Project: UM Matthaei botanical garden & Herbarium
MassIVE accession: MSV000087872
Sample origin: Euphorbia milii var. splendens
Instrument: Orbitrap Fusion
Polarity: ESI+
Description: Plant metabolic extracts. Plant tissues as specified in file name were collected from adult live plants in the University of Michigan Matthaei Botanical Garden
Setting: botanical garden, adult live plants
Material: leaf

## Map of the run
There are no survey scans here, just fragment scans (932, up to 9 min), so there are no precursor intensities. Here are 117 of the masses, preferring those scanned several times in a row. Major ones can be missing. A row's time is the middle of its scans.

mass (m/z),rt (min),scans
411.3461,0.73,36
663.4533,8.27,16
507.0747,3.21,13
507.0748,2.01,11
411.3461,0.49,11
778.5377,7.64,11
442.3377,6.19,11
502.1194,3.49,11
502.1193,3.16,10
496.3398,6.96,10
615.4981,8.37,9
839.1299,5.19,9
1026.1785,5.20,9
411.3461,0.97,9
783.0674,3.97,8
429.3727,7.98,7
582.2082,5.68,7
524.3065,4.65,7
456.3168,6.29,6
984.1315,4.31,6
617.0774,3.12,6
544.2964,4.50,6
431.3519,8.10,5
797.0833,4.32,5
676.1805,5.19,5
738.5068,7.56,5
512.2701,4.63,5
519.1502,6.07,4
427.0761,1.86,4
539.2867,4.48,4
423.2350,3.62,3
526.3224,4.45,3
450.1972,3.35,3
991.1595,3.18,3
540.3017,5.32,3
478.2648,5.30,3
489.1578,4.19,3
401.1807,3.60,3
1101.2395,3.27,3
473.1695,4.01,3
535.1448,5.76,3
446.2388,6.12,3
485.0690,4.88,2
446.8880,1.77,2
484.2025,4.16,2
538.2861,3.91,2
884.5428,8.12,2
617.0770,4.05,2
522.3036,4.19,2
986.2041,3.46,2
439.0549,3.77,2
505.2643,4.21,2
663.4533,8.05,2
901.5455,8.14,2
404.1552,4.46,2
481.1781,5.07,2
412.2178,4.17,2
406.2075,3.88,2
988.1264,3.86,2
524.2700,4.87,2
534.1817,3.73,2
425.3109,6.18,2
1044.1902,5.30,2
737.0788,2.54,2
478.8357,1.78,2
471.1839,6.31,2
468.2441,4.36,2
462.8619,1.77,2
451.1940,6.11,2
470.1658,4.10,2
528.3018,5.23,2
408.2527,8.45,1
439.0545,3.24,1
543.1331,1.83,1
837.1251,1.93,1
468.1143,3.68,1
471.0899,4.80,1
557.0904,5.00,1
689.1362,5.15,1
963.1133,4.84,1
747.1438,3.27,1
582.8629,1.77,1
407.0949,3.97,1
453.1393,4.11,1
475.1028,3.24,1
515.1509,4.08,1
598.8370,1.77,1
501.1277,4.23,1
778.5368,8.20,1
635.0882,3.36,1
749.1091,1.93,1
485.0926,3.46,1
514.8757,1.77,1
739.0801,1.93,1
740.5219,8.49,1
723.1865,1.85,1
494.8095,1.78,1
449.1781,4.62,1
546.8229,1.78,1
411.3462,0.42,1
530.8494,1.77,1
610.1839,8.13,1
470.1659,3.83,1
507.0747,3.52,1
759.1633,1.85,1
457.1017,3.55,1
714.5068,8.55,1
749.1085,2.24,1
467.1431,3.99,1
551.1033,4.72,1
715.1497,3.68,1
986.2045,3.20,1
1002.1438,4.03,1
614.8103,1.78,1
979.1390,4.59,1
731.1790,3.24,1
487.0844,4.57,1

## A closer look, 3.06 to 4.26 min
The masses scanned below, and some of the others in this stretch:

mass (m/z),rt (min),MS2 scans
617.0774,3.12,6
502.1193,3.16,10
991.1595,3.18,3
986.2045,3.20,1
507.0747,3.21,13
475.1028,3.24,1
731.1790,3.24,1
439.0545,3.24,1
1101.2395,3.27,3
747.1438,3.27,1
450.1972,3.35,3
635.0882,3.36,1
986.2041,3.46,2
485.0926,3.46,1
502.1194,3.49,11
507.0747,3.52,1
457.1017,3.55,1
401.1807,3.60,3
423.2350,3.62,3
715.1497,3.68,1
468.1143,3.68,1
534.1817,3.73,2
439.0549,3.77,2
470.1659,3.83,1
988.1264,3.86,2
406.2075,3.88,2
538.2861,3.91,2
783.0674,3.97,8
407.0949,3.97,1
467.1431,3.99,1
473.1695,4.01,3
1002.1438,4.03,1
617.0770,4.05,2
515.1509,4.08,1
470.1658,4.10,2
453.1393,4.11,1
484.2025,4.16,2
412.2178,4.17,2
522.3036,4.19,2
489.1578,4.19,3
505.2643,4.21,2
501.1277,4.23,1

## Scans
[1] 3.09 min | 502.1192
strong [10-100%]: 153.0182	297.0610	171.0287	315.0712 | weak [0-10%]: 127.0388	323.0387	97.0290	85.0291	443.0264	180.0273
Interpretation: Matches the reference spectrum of [3,4,5-trihydroxy-6-(3,4,5-trihydroxybenzoyl)oxyoxan-2-yl]methyl 3,4,5-trihydroxybenzoate. Formula C20H20O14, ion [M+NH4]+, structure O=C(OCC1OC(OC(=O)c2cc(O)c(O)c(O)c2)C(O)C(O)C1O)c1cc(O)c(O)c(O)c1. Stereochemistry is not determined.
Assigned peaks: 85.0291 = C4H5O2+ | 97.0290 = C5H5O2+ | 127.0388 = C6H7O3+ | 153.0182 = C7H5O4+ | 171.0287 = C7H7O5+ | 297.0610 = C13H13O8+ | 315.0712 = C13H15O9+

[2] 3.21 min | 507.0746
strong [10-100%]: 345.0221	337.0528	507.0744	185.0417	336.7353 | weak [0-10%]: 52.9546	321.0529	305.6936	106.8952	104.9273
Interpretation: Elutes with scan 1, and the two masses fit one molecule, C20H20O14, as [M+NH4]+ there and [M+Na]+ here. Without that clue: [M+Na]+ of C20H20O14; a weak lead is O=C(Oc1cc(C(=O)OC2OC(CO)C(O)C(O)C2O)cc(O)c1O)c1cc(O)c(O)c(O)c1 or something close to it. (p = 0.51).
Assigned peaks: 185.0417 = C6H10NaO5+ | 337.0528 = C13H14NaO9+ | 345.0221 = C14H10NaO9+ | 507.0744 = precursor

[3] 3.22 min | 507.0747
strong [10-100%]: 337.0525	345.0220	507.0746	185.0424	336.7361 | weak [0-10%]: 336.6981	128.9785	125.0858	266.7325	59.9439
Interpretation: Comes out with scan 1, and together they fit one molecule, C20H20O14, as [M+NH4]+ there and [M+Na]+ here. Going by this scan only: [M+Na]+ of C20H20O14; a weak lead is O=C(Oc1cc(C(=O)OC2OC(CO)C(O)C(O)C2O)cc(O)c1O)c1cc(O)c(O)c(O)c1 or something close to it. (p = 0.51).
Assigned peaks: 185.0424 = C6H10NaO5+ | 337.0525 = C13H14NaO9+ | 345.0220 = C14H10NaO9+ | 507.0746 = precursor

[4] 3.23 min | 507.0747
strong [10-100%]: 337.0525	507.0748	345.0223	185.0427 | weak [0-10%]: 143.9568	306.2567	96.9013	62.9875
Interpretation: Appears at about the same time as scan 1, and together they fit one molecule, C20H20O14, as [M+NH4]+ there and [M+Na]+ here. Without that clue: [M+Na]+ of C20H20O14; a weak lead is O=C(Oc1cc(C(=O)OC2OC(CO)C(O)C(O)C2O)cc(O)c1O)c1cc(O)c(O)c(O)c1 or something close to it. (p = 0.51).
Assigned peaks: 185.0427 = C6H10NaO5+ | 337.0525 = C13H14NaO9+ | 345.0223 = C14H10NaO9+ | 507.0748 = precursor

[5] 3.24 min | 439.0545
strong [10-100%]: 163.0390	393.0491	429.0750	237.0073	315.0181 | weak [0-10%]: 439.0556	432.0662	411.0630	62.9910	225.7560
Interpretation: Probably not a sample metabolite as such: calcium adduct ion, CaC17H19O11+. (p = 0.54)

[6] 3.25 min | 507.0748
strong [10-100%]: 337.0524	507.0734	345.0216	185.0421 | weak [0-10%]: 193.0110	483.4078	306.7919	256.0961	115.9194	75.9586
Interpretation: Elutes with scan 1, and together they fit one molecule, C20H20O14, as [M+NH4]+ there and [M+Na]+ here. Without that clue: [M+Na]+ of C20H20O14; a weak lead is O=C(Oc1cc(C(=O)OC2OC(CO)C(O)C(O)C2O)cc(O)c1O)c1cc(O)c(O)c(O)c1 or something close to it. (p = 0.51). Likely class: Tannins.
Assigned peaks: 185.0421 = C6H10NaO5+ | 193.0110 = C7H6NaO5+ | 337.0524 = C13H14NaO9+ | 345.0216 = C14H10NaO9+ | 507.0734 = precursor

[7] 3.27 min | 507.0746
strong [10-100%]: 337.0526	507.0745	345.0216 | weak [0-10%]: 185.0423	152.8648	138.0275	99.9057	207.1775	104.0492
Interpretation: Elutes with scan 1, and together they fit one molecule, C20H20O14, as [M+NH4]+ there and [M+Na]+ here. Going by this scan only: [M+Na]+ of C20H20O14; a weak lead is O=C(Oc1cc(C(=O)OC2OC(CO)C(O)C(O)C2O)cc(O)c1O)c1cc(O)c(O)c(O)c1 or something close to it. (p = 0.51).
Assigned peaks: 185.0423 = C6H10NaO5+ | 337.0526 = C13H14NaO9+ | 345.0216 = C14H10NaO9+ | 507.0745 = precursor

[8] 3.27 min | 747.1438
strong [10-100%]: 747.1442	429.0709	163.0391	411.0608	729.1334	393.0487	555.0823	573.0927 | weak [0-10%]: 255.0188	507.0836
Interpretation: Precursor loses H2O to 729.1334. Ranked ion formulas (unconfirmed): C22H39N2O22S2+ 0.15. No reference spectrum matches.

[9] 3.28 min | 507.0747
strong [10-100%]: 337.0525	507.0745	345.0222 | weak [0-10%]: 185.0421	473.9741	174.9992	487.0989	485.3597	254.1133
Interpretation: Appears at about the same time as scan 1, and together they fit one molecule, C20H20O14, as [M+NH4]+ there and [M+Na]+ here. The ion is then C20H20NaO14+.
Assigned peaks: 185.0421 = C6H10NaO5+ | 337.0525 = C13H14NaO9+ | 345.0222 = C14H10NaO9+ | 507.0745 = precursor

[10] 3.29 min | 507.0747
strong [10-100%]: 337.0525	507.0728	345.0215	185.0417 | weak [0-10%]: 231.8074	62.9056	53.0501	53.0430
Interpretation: This mass peaks at the same time as that of scan 1, and the two masses fit one molecule, C20H20O14, as [M+NH4]+ there and [M+Na]+ here. So this ion is probably C20H20NaO14+.
Assigned peaks: 185.0417 = C6H10NaO5+ | 337.0525 = C13H14NaO9+ | 345.0215 = C14H10NaO9+ | 507.0728 = precursor

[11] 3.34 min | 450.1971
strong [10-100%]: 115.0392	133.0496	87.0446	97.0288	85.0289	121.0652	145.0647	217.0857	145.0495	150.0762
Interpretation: [M+NH4]+ of C19H28O11: osmanthuside H, OCC1(O)COC(OCC2OC(OCCc3ccc(O)cc3)C(O)C(O)C2O)C1O, or an isomer much like it. (p = 0.92).
Assigned peaks: 85.0289 = C4H5O2+ | 87.0446 = C4H7O2+ | 97.0288 = C5H5O2+ | 115.0392 = C5H7O3+ | 121.0652 = C8H9O+ | 133.0496 = C5H9O4+ | 145.0495 = C6H9O4+ | 145.0647 = C10H9O+ | 150.0762 = C5H12NO4+ | 217.0857 = C13H13O3+

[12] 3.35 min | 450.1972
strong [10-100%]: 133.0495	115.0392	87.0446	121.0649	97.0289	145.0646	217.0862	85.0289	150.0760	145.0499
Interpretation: [M+NH4]+ of C19H28O11: osmanthuside H, OCC1(O)COC(OCC2OC(OCCc3ccc(O)cc3)C(O)C(O)C2O)C1O, or an isomer much like it. (p = 0.92).
Assigned peaks: 85.0289 = C4H5O2+ | 87.0446 = C4H7O2+ | 97.0289 = C5H5O2+ | 115.0392 = C5H7O3+ | 121.0649 = C8H9O+ | 133.0495 = C5H9O4+ | 145.0499 = C6H9O4+ | 145.0646 = C10H9O+ | 150.0760 = C5H12NO4+ | 217.0862 = C13H13O3+

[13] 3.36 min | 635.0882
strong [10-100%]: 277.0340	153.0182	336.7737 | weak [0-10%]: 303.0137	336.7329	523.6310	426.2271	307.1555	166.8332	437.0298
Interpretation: Likely formula C27H22O18 ([M+H]+, ion C27H23O18+). (p = 0.97).
Assigned peaks: 153.0182 = C7H5O4+ | 277.0340 = C13H9O7+

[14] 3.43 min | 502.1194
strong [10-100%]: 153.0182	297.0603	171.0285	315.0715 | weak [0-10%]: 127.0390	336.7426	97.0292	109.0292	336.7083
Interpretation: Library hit: [3,4,5-trihydroxy-6-(3,4,5-trihydroxybenzoyl)oxyoxan-2-yl]methyl 3,4,5-trihydroxybenzoate; C20H20O14; [M+NH4]+; c1(O)c(O)cc(C(=O)OC2OC(COC(=O)c3cc(O)c(O)c(O)c3)C(O)C(O)C2O)cc1O. Stereochemistry is not determined.
Assigned peaks: 97.0292 = C5H5O2+ | 109.0292 = C6H5O2+ | 127.0390 = C6H7O3+ | 153.0182 = C7H5O4+ | 171.0285 = C7H7O5+ | 297.0603 = C13H13O8+ | 315.0715 = C13H15O9+

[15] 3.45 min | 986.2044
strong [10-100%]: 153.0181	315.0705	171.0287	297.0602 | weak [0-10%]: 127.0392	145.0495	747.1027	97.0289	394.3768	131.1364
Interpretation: Elutes with scan 14, and the two masses fit one molecule, C20H20O14, as [M+NH4]+ there and [2M+NH4]+ here. From this scan alone: [2M+NH4]+ of C20H20O14; probably O=C(OCC1OC(OC(=O)c2cc(O)c(O)c(O)c2)C(O)C(O)C1O)c1cc(O)c(O)c(O)c1 or a near isomer. This ion alone may not settle the call. (p = 0.77).
Assigned peaks: 127.0392 = C6H7O3+ | 145.0495 = C6H9O4+ | 153.0181 = C7H5O4+ | 171.0287 = C7H7O5+ | 297.0602 = C13H13O8+ | 315.0705 = C13H15O9+

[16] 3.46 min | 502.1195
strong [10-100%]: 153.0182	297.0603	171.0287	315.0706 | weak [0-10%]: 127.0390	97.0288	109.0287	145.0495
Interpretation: Neutral formula C20H20O14 ([M+NH4]+); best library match [3,4,5-trihydroxy-6-(3,4,5-trihydroxybenzoyl)oxyoxan-2-yl]methyl 3,4,5-trihydroxybenzoate, SMILES O=C(OCC1OC(OC(=O)c2cc(O)c(O)c(O)c2)C(O)C(O)C1O)c1cc(O)c(O)c(O)c1. Stereochemistry is not determined.
Assigned peaks: 97.0288 = C5H5O2+ | 109.0287 = C6H5O2+ | 127.0390 = C6H7O3+ | 145.0495 = C6H9O4+ | 153.0182 = C7H5O4+ | 171.0287 = C7H7O5+ | 297.0603 = C13H13O8+ | 315.0706 = C13H15O9+

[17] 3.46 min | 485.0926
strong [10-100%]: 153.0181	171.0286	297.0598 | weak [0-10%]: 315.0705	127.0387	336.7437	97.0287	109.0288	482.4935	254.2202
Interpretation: Comes out with scan 14, and together they fit one molecule, C20H20O14, as [M+NH4]+ there and [M+H]+ here. [3,4,5-trihydroxy-6-(3,4,5-trihydroxybenzoyl)oxyoxan-2-yl]methyl 3,4,5-trihydroxybenzoate, C20H20O14, [M+H]+, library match (level 2). SMILES O=C(OCC1OC(OC(=O)c2cc(O)c(O)c(O)c2)C(O)C(O)C1O)c1cc(O)c(O)c(O)c1 Stereochemistry is not determined.
Assigned peaks: 97.0287 = C5H5O2+ | 109.0288 = C6H5O2+ | 127.0387 = C6H7O3+ | 153.0181 = C7H5O4+ | 171.0286 = C7H7O5+ | 297.0598 = C13H13O8+ | 315.0705 = C13H15O9+

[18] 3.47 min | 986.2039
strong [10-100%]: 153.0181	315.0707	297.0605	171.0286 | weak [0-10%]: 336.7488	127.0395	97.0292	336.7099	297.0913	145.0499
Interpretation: Comes out with scan 14, and together they fit one molecule, C20H20O14, as [M+NH4]+ there and [2M+NH4]+ here. Without that clue: [2M+NH4]+ of C20H20O14; probably O=C(OCC1OC(OC(=O)c2cc(O)c(O)c(O)c2)C(O)C(O)C1O)c1cc(O)c(O)c(O)c1 or a near isomer. This ion alone may not settle the call. (p = 0.77).
Assigned peaks: 97.0292 = C5H5O2+ | 127.0395 = C6H7O3+ | 153.0181 = C7H5O4+ | 171.0286 = C7H7O5+ | 297.0605 = C13H13O8+ | 315.0707 = C13H15O9+

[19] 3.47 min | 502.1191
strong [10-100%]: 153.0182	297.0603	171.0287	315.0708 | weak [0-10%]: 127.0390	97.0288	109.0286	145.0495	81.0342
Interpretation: [M+NH4]+, C20H20O14, O=C(OCC1OC(OC(=O)c2cc(O)c(O)c(O)c2)C(O)C(O)C1O)c1cc(O)c(O)c(O)c1, [3,4,5-trihydroxy-6-(3,4,5-trihydroxybenzoyl)oxyoxan-2-yl]methyl 3,4,5-trihydroxybenzoate [level 2] No standard was run, so an isomer is possible.
Assigned peaks: 81.0342 = C5H5O+ | 97.0288 = C5H5O2+ | 109.0286 = C6H5O2+ | 127.0390 = C6H7O3+ | 145.0495 = C6H9O4+ | 153.0182 = C7H5O4+ | 171.0287 = C7H7O5+ | 297.0603 = C13H13O8+ | 315.0708 = C13H15O9+

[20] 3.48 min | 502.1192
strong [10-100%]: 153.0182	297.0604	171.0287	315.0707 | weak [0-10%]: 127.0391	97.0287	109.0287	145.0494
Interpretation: C20H20O14, seen as [M+NH4]+. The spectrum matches [3,4,5-trihydroxy-6-(3,4,5-trihydroxybenzoyl)oxyoxan-2-yl]methyl 3,4,5-trihydroxybenzoate, O=C(OCC1OC(OC(=O)c2cc(O)c(O)c(O)c2)C(O)C(O)C1O)c1cc(O)c(O)c(O)c1 (MSI level 2). Regioisomers cannot be ruled out by MS2.
Assigned peaks: 97.0287 = C5H5O2+ | 109.0287 = C6H5O2+ | 127.0391 = C6H7O3+ | 145.0494 = C6H9O4+ | 153.0182 = C7H5O4+ | 171.0287 = C7H7O5+ | 297.0604 = C13H13O8+ | 315.0707 = C13H15O9+

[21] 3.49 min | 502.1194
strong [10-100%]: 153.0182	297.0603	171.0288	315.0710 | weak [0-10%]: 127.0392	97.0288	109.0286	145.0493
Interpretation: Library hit: [3,4,5-trihydroxy-6-(3,4,5-trihydroxybenzoyl)oxyoxan-2-yl]methyl 3,4,5-trihydroxybenzoate; C20H20O14; [M+NH4]+; O=C(OCC1OC(OC(=O)c2cc(O)c(O)c(O)c2)C(O)C(O)C1O)c1cc(O)c(O)c(O)c1. Isomers are not excluded.
Assigned peaks: 97.0288 = C5H5O2+ | 127.0392 = C6H7O3+ | 145.0493 = C6H9O4+ | 153.0182 = C7H5O4+ | 171.0288 = C7H7O5+ | 297.0603 = C13H13O8+ | 315.0710 = C13H15O9+

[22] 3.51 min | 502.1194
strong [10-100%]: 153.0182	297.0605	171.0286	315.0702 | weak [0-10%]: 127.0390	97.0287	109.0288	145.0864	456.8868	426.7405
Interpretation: Level 2: [3,4,5-trihydroxy-6-(3,4,5-trihydroxybenzoyl)oxyoxan-2-yl]methyl 3,4,5-trihydroxybenzoate | C20H20O14 | [M+NH4]+ | O=C(OCC1OC(OC(=O)c2cc(O)c(O)c(O)c2)C(O)C(O)C1O)c1cc(O)c(O)c(O)c1 A positional isomer or stereoisomer could give the same spectrum.
Assigned peaks: 97.0287 = C5H5O2+ | 109.0288 = C6H5O2+ | 127.0390 = C6H7O3+ | 153.0182 = C7H5O4+ | 171.0286 = C7H7O5+ | 297.0605 = C13H13O8+

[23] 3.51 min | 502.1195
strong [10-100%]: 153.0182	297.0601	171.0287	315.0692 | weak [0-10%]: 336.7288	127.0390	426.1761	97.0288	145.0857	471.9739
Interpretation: Neutral formula C20H20O14 ([M+NH4]+); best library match [3,4,5-trihydroxy-6-(3,4,5-trihydroxybenzoyl)oxyoxan-2-yl]methyl 3,4,5-trihydroxybenzoate, SMILES c1c(C(=O)OCC2OC(OC(=O)c3cc(O)c(O)c(O)c3)C(O)C(O)C2O)cc(O)c(O)c1O. Isomers are not excluded.
Assigned peaks: 97.0288 = C5H5O2+ | 127.0390 = C6H7O3+ | 153.0182 = C7H5O4+ | 171.0287 = C7H7O5+ | 297.0601 = C13H13O8+

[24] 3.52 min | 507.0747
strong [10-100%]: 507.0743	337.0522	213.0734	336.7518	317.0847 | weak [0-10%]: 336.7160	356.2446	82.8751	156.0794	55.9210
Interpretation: Appears at about the same time as scan 14, and together they fit one molecule, C20H20O14, as [M+NH4]+ there and [M+Na]+ here. Going by this scan only: [M+Na]+ of C20H20O14; a weak lead is O=C(OCC1OC(OC(=O)c2cc(O)c(O)c(O)c2)C(O)C(O)C1O)c1cc(O)c(O)c(O)c1 or something close to it. (p = 0.66).
Assigned peaks: 213.0734 = C8H14NaO5+ | 337.0522 = C13H14NaO9+ | 507.0743 = precursor
Ranked candidates for C20H20O14 [M+Na]+: O=C(OCC1OC(OC(=O)c2cc(O)c(O)c(O)c2)C(O)C(O)C1O)c1cc(O)c(O)c(O)c1, p=0.29 | something else, p=0.71

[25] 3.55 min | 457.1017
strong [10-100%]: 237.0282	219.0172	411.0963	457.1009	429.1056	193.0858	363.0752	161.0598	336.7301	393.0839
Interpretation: Likely metal adduct ion. (p = 0.77)

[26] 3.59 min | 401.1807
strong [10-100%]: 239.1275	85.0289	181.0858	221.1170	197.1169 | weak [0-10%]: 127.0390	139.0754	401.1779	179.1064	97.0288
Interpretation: Likely formula C19H28O9 ([M+H]+, ion C19H29O9+). (p = 0.87).
Assigned peaks: 85.0289 = C4H5O2+ | 97.0288 = C5H5O2+ | 127.0390 = C6H7O3+ | 139.0754 = C8H11O2+ | 179.1064 = C11H15O2+ | 181.0858 = C10H13O3+ | 197.1169 = C11H17O3+ | 221.1170 = C13H17O3+ | 239.1275 = C13H19O4+ | 401.1779 = precursor

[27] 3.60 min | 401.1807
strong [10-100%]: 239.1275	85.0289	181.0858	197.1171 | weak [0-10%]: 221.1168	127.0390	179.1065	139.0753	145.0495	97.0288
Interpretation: Likely formula C19H28O9 ([M+H]+, ion C19H29O9+). (p = 0.87).
Assigned peaks: 85.0289 = C4H5O2+ | 97.0288 = C5H5O2+ | 127.0390 = C6H7O3+ | 139.0753 = C8H11O2+ | 145.0495 = C6H9O4+ | 179.1065 = C11H15O2+ | 181.0858 = C10H13O3+ | 197.1171 = C11H17O3+ | 221.1168 = C13H17O3+ | 239.1275 = C13H19O4+

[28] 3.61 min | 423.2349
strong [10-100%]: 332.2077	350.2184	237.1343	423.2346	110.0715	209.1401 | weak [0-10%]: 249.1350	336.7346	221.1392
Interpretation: Small ions: 110.0715 C5H8N3+. Possible markers: 110.0715 (histidine immonium). Ranked ion formulas (unconfirmed): C19H31N6O5+ 0.23. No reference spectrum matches.

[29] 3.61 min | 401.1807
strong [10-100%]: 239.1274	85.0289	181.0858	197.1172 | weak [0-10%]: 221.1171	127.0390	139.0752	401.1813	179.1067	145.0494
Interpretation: Likely formula C19H28O9 ([M+H]+, ion C19H29O9+). (p = 0.87).
Assigned peaks: 85.0289 = C4H5O2+ | 127.0390 = C6H7O3+ | 139.0752 = C8H11O2+ | 145.0494 = C6H9O4+ | 179.1067 = C11H15O2+ | 181.0858 = C10H13O3+ | 197.1172 = C11H17O3+ | 221.1171 = C13H17O3+ | 239.1274 = C13H19O4+ | 401.1813 = precursor

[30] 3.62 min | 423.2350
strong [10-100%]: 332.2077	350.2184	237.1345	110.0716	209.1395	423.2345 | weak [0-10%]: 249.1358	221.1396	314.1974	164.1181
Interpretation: Small ions: 110.0716 C5H8N3+. Possible markers: 110.0716 (histidine immonium). Ranked ion formulas (unconfirmed): C19H31N6O5+ 0.46. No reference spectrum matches.

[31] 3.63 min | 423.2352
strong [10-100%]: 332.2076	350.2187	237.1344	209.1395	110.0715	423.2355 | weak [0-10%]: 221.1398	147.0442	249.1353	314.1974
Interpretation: Small ions: 110.0715 C5H8N3+. Possible markers: 110.0715 (histidine immonium). Ranked ion formulas (unconfirmed): C19H31N6O5+ 0.20. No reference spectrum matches.

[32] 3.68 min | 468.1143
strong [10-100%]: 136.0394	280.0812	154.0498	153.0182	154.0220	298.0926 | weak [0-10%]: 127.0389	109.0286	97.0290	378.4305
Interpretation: Ranked ion formulas (unconfirmed): C17H24N3NaO9P+ 0.55. Top candidate: [M+Na]+ of C17H24N3O9P. Assuming C17H24N3NaO9P+: assigned ions: 280.0812 C13H14NO6+, 154.0220 C3H5N3NaO3+, 136.0394 C7H6NO2+, 109.0286 C6H5O2+, 97.0290 C5H5O2+. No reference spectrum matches.

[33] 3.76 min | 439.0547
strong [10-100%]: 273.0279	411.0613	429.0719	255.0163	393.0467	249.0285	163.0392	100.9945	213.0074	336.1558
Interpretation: Likely metal adduct ion. (p = 0.85)

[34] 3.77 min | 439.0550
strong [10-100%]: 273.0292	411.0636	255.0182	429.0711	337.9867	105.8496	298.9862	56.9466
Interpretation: Likely metal adduct ion. A better scan would help confirm this. (p = 0.84)

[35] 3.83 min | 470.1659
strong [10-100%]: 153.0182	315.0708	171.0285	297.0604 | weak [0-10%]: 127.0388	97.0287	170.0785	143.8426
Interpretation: [M+NH4]+ of C21H24O11; a weak lead is O=C(OCC1OC(Oc2ccc(CCO)cc2)C(O)C(O)C1O)c1cc(O)c(O)c(O)c1 or something close to it. (p = 0.52).
Assigned peaks: 127.0388 = C6H7O3+ | 153.0182 = C7H5O4+ | 171.0285 = C7H7O5+ | 297.0604 = C13H13O8+ | 315.0708 = C13H15O9+
Ranked candidates for C21H24O11 [M+NH4]+: 6'-O-Galloylsalidroside, O=C(OCC1OC(OCCc2ccc(O)cc2)C(O)C(O)C1O)c1cc(O)c(O)c(O)c1, p=0.10 | O=C(OCC1OC(Oc2ccc(CCO)cc2)C(O)C(O)C1O)c1cc(O)c(O)c(O)c1, p=0.10 | something else, p=0.80

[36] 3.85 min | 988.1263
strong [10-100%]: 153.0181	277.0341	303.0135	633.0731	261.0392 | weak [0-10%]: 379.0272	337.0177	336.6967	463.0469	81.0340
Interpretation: Best ion formula, uncertain: C41H34NO28+. (p = 0.65).
Assigned peaks: 81.0340 = C5H5O+ | 153.0181 = C7H5O4+ | 261.0392 = C13H9O6+ | 277.0341 = C13H9O7+ | 633.0731 = C27H21O18+

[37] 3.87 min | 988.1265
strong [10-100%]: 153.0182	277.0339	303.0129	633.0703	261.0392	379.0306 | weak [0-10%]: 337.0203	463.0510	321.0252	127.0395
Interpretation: Best ion formula, uncertain: C41H34NO28+. (p = 0.65).
Assigned peaks: 127.0395 = C6H7O3+ | 153.0182 = C7H5O4+ | 261.0392 = C13H9O6+ | 277.0339 = C13H9O7+ | 321.0252 = C14H9O9+ | 337.0203 = C14H9O10+ | 379.0306 = C16H11O11+ | 463.0510 = C20H15O13+

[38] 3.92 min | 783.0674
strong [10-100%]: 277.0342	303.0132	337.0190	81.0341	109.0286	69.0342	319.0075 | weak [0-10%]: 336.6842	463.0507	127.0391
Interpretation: Likely formula C34H22O22 ([M+H]+, ion C34H23O22+). (p = 0.70).
Assigned peaks: 69.0342 = C4H5O+ | 81.0341 = C5H5O+ | 109.0286 = C6H5O2+ | 127.0391 = C6H7O3+ | 277.0342 = C13H9O7+ | 337.0190 = C14H9O10+ | 463.0507 = C20H15O13+

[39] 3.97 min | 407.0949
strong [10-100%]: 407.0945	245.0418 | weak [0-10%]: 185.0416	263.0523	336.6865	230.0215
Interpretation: [M+Na]+ of C17H20O10; probably Calycanthoside, COc1cc2ccc(=O)oc2c(OC)c1OC1OC(CO)C(O)C(O)C1O or a near isomer. (p = 0.83).
Assigned peaks: 185.0416 = C6H10NaO5+ | 245.0418 = C11H10NaO5+ | 263.0523 = C11H12NaO6+ | 407.0945 = precursor
Ranked candidates for C17H20O10 [M+Na]+: Calycanthoside, COc1cc2ccc(=O)oc2c(OC)c1OC1OC(CO)C(O)C(O)C1O, p=0.17 | Tomenin, COc1cc2oc(=O)ccc2c(OC2OC(CO)C(O)C(O)C2O)c1OC, p=0.04 | COc1cc2ccc(=O)oc2c(OC2OC(CO)C(O)C(O)C2O)c1OC, p=0.03 | Mandshurin, COc1cc2oc(=O)ccc2c(OC)c1OC1OC(CO)C(O)C(O)C1O, p=0.03 | something else, p=0.73

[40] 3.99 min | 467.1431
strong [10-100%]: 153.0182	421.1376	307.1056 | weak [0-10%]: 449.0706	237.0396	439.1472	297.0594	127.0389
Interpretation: Precursor loses CH2O2 to 421.1376. Ranked ion formulas (unconfirmed): C22H24N2NaO8+ 0.61; C18H28ClN2O10+ 0.14. Top candidate: [M+Na]+ of C22H24N2O8. Assuming C22H24N2NaO8+: peaks explained: 421.1376 C21H22N2NaO6+, 307.1056 C16H16N2NaO3+, 153.0182 C7H5O4+. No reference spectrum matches.

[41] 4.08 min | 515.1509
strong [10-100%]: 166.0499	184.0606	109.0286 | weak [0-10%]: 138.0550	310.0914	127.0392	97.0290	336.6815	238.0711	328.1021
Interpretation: Ranked ion formulas (unconfirmed): C21H27N2O13+ 0.82. Top candidate: [M+H]+ of C21H26N2O13. Assuming C21H27N2O13+: assigned ions: 310.0914 C14H16NO7+, 184.0606 C8H10NO4+, 166.0499 C8H8NO3+, 138.0550 C7H8NO2+, 127.0392 C6H7O3+, 109.0286 C6H5O2+, 97.0290 C5H5O2+. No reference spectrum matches.

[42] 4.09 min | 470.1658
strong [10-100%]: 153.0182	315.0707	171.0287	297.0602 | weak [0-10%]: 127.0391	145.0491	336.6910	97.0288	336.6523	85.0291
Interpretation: [M+NH4]+ of C21H24O11; a weak lead is O=C(OCC1OC(Oc2ccc(CCO)cc2)C(O)C(O)C1O)c1cc(O)c(O)c(O)c1 or something close to it. (p = 0.52).
Assigned peaks: 127.0391 = C6H7O3+ | 153.0182 = C7H5O4+ | 171.0287 = C7H7O5+ | 297.0602 = C13H13O8+ | 315.0707 = C13H15O9+
Ranked candidates for C21H24O11 [M+NH4]+: 6'-O-Galloylsalidroside, O=C(OCC1OC(OCCc2ccc(O)cc2)C(O)C(O)C1O)c1cc(O)c(O)c(O)c1, p=0.10 | O=C(OCC1OC(Oc2ccc(CCO)cc2)C(O)C(O)C1O)c1cc(O)c(O)c(O)c1, p=0.10 | something else, p=0.80

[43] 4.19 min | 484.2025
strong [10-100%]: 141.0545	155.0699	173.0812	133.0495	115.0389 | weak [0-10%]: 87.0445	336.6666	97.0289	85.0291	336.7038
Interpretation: Likely formula C19H30O13 ([M+NH4]+, ion C19H34NO13+). (p = 0.96).
Assigned peaks: 85.0291 = C4H5O2+ | 87.0445 = C4H7O2+ | 97.0289 = C5H5O2+ | 115.0389 = C5H7O3+ | 133.0495 = C5H9O4+ | 141.0545 = C7H9O3+ | 155.0699 = C8H11O3+ | 173.0812 = C8H13O4+

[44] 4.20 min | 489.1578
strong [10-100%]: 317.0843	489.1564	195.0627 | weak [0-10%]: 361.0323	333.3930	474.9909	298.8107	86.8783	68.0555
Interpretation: Elutes with scan 43, and together they fit one molecule, C19H30O13, as [M+NH4]+ there and [M+Na]+ here. The ion is then C19H30NaO13+.
Assigned peaks: 195.0627 = C8H12NaO4+ | 317.0843 = C11H18NaO9+ | 489.1564 = precursor

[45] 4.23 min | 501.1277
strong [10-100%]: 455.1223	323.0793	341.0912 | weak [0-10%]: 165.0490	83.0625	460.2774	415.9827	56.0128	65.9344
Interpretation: Best ion formula, uncertain: C23H24NaO11+. The selected precursor is its M+2 isotope peak.

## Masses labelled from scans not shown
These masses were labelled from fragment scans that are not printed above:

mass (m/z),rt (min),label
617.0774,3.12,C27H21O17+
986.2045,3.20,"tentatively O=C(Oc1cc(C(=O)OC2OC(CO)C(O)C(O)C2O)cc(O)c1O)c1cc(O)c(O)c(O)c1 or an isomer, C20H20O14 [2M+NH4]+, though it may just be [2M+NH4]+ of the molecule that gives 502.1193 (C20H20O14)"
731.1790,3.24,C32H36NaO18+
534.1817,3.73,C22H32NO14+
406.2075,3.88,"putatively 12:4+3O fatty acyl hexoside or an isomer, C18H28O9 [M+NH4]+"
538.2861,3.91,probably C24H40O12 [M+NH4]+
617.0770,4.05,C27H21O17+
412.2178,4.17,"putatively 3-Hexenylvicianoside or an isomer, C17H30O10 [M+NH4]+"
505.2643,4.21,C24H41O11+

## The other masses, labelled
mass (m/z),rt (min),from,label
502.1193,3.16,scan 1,"putatively [3,4,5-trihydroxy-6-(3,4,5-trihydroxybenzoyl)oxyoxan-2-yl]methyl 3,4,5-trihydroxybenzoate or an isomer, C20H20O14 [M+NH4]+"
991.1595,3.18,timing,probably [2M+Na]+ of the molecule that gives 502.1193 (C20H20O14)
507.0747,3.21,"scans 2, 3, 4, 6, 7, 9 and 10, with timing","tentatively O=C(Oc1cc(C(=O)OC2OC(CO)C(O)C(O)C2O)cc(O)c1O)c1cc(O)c(O)c(O)c1 or an isomer, C20H20O14 [M+Na]+, though it may just be [M+Na]+ of the molecule that gives 502.1193 (C20H20O14)"
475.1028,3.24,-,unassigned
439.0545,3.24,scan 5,probably a calcium adduct ion
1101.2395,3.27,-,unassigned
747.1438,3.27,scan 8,unassigned
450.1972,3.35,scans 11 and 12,"osmanthuside H or an isomer, C19H28O11 [M+NH4]+"
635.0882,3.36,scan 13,probably C27H22O18 [M+H]+
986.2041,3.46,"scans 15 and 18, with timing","likely O=C(OCC1OC(OC(=O)c2cc(O)c(O)c(O)c2)C(O)C(O)C1O)c1cc(O)c(O)c(O)c1 or an isomer, C20H20O14 [2M+NH4]+, though it may just be [2M+NH4]+ of the molecule that gives 485.0926 (C20H20O14)"
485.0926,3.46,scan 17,"putatively [3,4,5-trihydroxy-6-(3,4,5-trihydroxybenzoyl)oxyoxan-2-yl]methyl 3,4,5-trihydroxybenzoate or an isomer, C20H20O14 [M+H]+"
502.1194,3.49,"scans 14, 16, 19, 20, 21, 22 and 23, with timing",probably [M+NH4]+ of the molecule that gives 485.0926 (C20H20O14)
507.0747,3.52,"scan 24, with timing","tentatively O=C(OCC1OC(OC(=O)c2cc(O)c(O)c(O)c2)C(O)C(O)C1O)c1cc(O)c(O)c(O)c1 or an isomer, C20H20O14 [M+Na]+, though it may just be [M+Na]+ of the molecule that gives 485.0926 (C20H20O14)"
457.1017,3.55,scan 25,probably a metal adduct ion
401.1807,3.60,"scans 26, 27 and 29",probably C19H28O9 [M+H]+
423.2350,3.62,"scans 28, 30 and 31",unassigned
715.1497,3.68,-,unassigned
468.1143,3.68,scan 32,unassigned
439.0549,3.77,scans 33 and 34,probably a metal adduct ion
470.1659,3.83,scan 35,"tentatively O=C(OCC1OC(Oc2ccc(CCO)cc2)C(O)C(O)C1O)c1cc(O)c(O)c(O)c1 or an isomer, C21H24O11 [M+NH4]+"
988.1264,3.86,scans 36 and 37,tentatively C41H34NO28+
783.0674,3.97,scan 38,probably C34H22O22 [M+H]+
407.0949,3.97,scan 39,"likely Calycanthoside or an isomer, C17H20O10 [M+Na]+"
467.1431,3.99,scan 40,unassigned
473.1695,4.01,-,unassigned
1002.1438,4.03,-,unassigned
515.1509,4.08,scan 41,unassigned
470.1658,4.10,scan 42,"tentatively O=C(OCC1OC(Oc2ccc(CCO)cc2)C(O)C(O)C1O)c1cc(O)c(O)c(O)c1 or an isomer, C21H24O11 [M+NH4]+"
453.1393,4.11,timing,probably [M+H]+ of the molecule that gives 470.1658 (C21H24O11)
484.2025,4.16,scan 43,probably C19H30O13 [M+NH4]+
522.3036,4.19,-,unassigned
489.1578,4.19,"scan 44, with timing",probably [M+Na]+ of the molecule that gives 484.2025 (C19H30O13)
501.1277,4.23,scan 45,perhaps an isotope peak of C23H24NaO11+

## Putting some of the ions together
- At 3.16 min, 2 masses probably come from one molecule, putatively [3,4,5-trihydroxy-6-(3,4,5-trihydroxybenzoyl)oxyoxan-2-yl]methyl 3,4,5-trihydroxybenzoate or an isomer (C20H20O14): 502.1193 [M+NH4]+ and 991.1595 [2M+Na]+.
- At 3.46 min, 2 masses probably come from one molecule, putatively [3,4,5-trihydroxy-6-(3,4,5-trihydroxybenzoyl)oxyoxan-2-yl]methyl 3,4,5-trihydroxybenzoate or an isomer (C20H20O14): 485.0926 [M+H]+ and 502.1194 [M+NH4]+.
- At 4.10 min, 2 masses probably come from one molecule, tentatively O=C(OCC1OC(Oc2ccc(CCO)cc2)C(O)C(O)C1O)c1cc(O)c(O)c(O)c1 or an isomer (C21H24O11): 470.1658 [M+NH4]+ and 453.1393 [M+H]+.
- At 4.16 min, 2 masses probably come from one molecule, C19H30O13: 484.2025 [M+NH4]+ and 489.1578 [M+Na]+.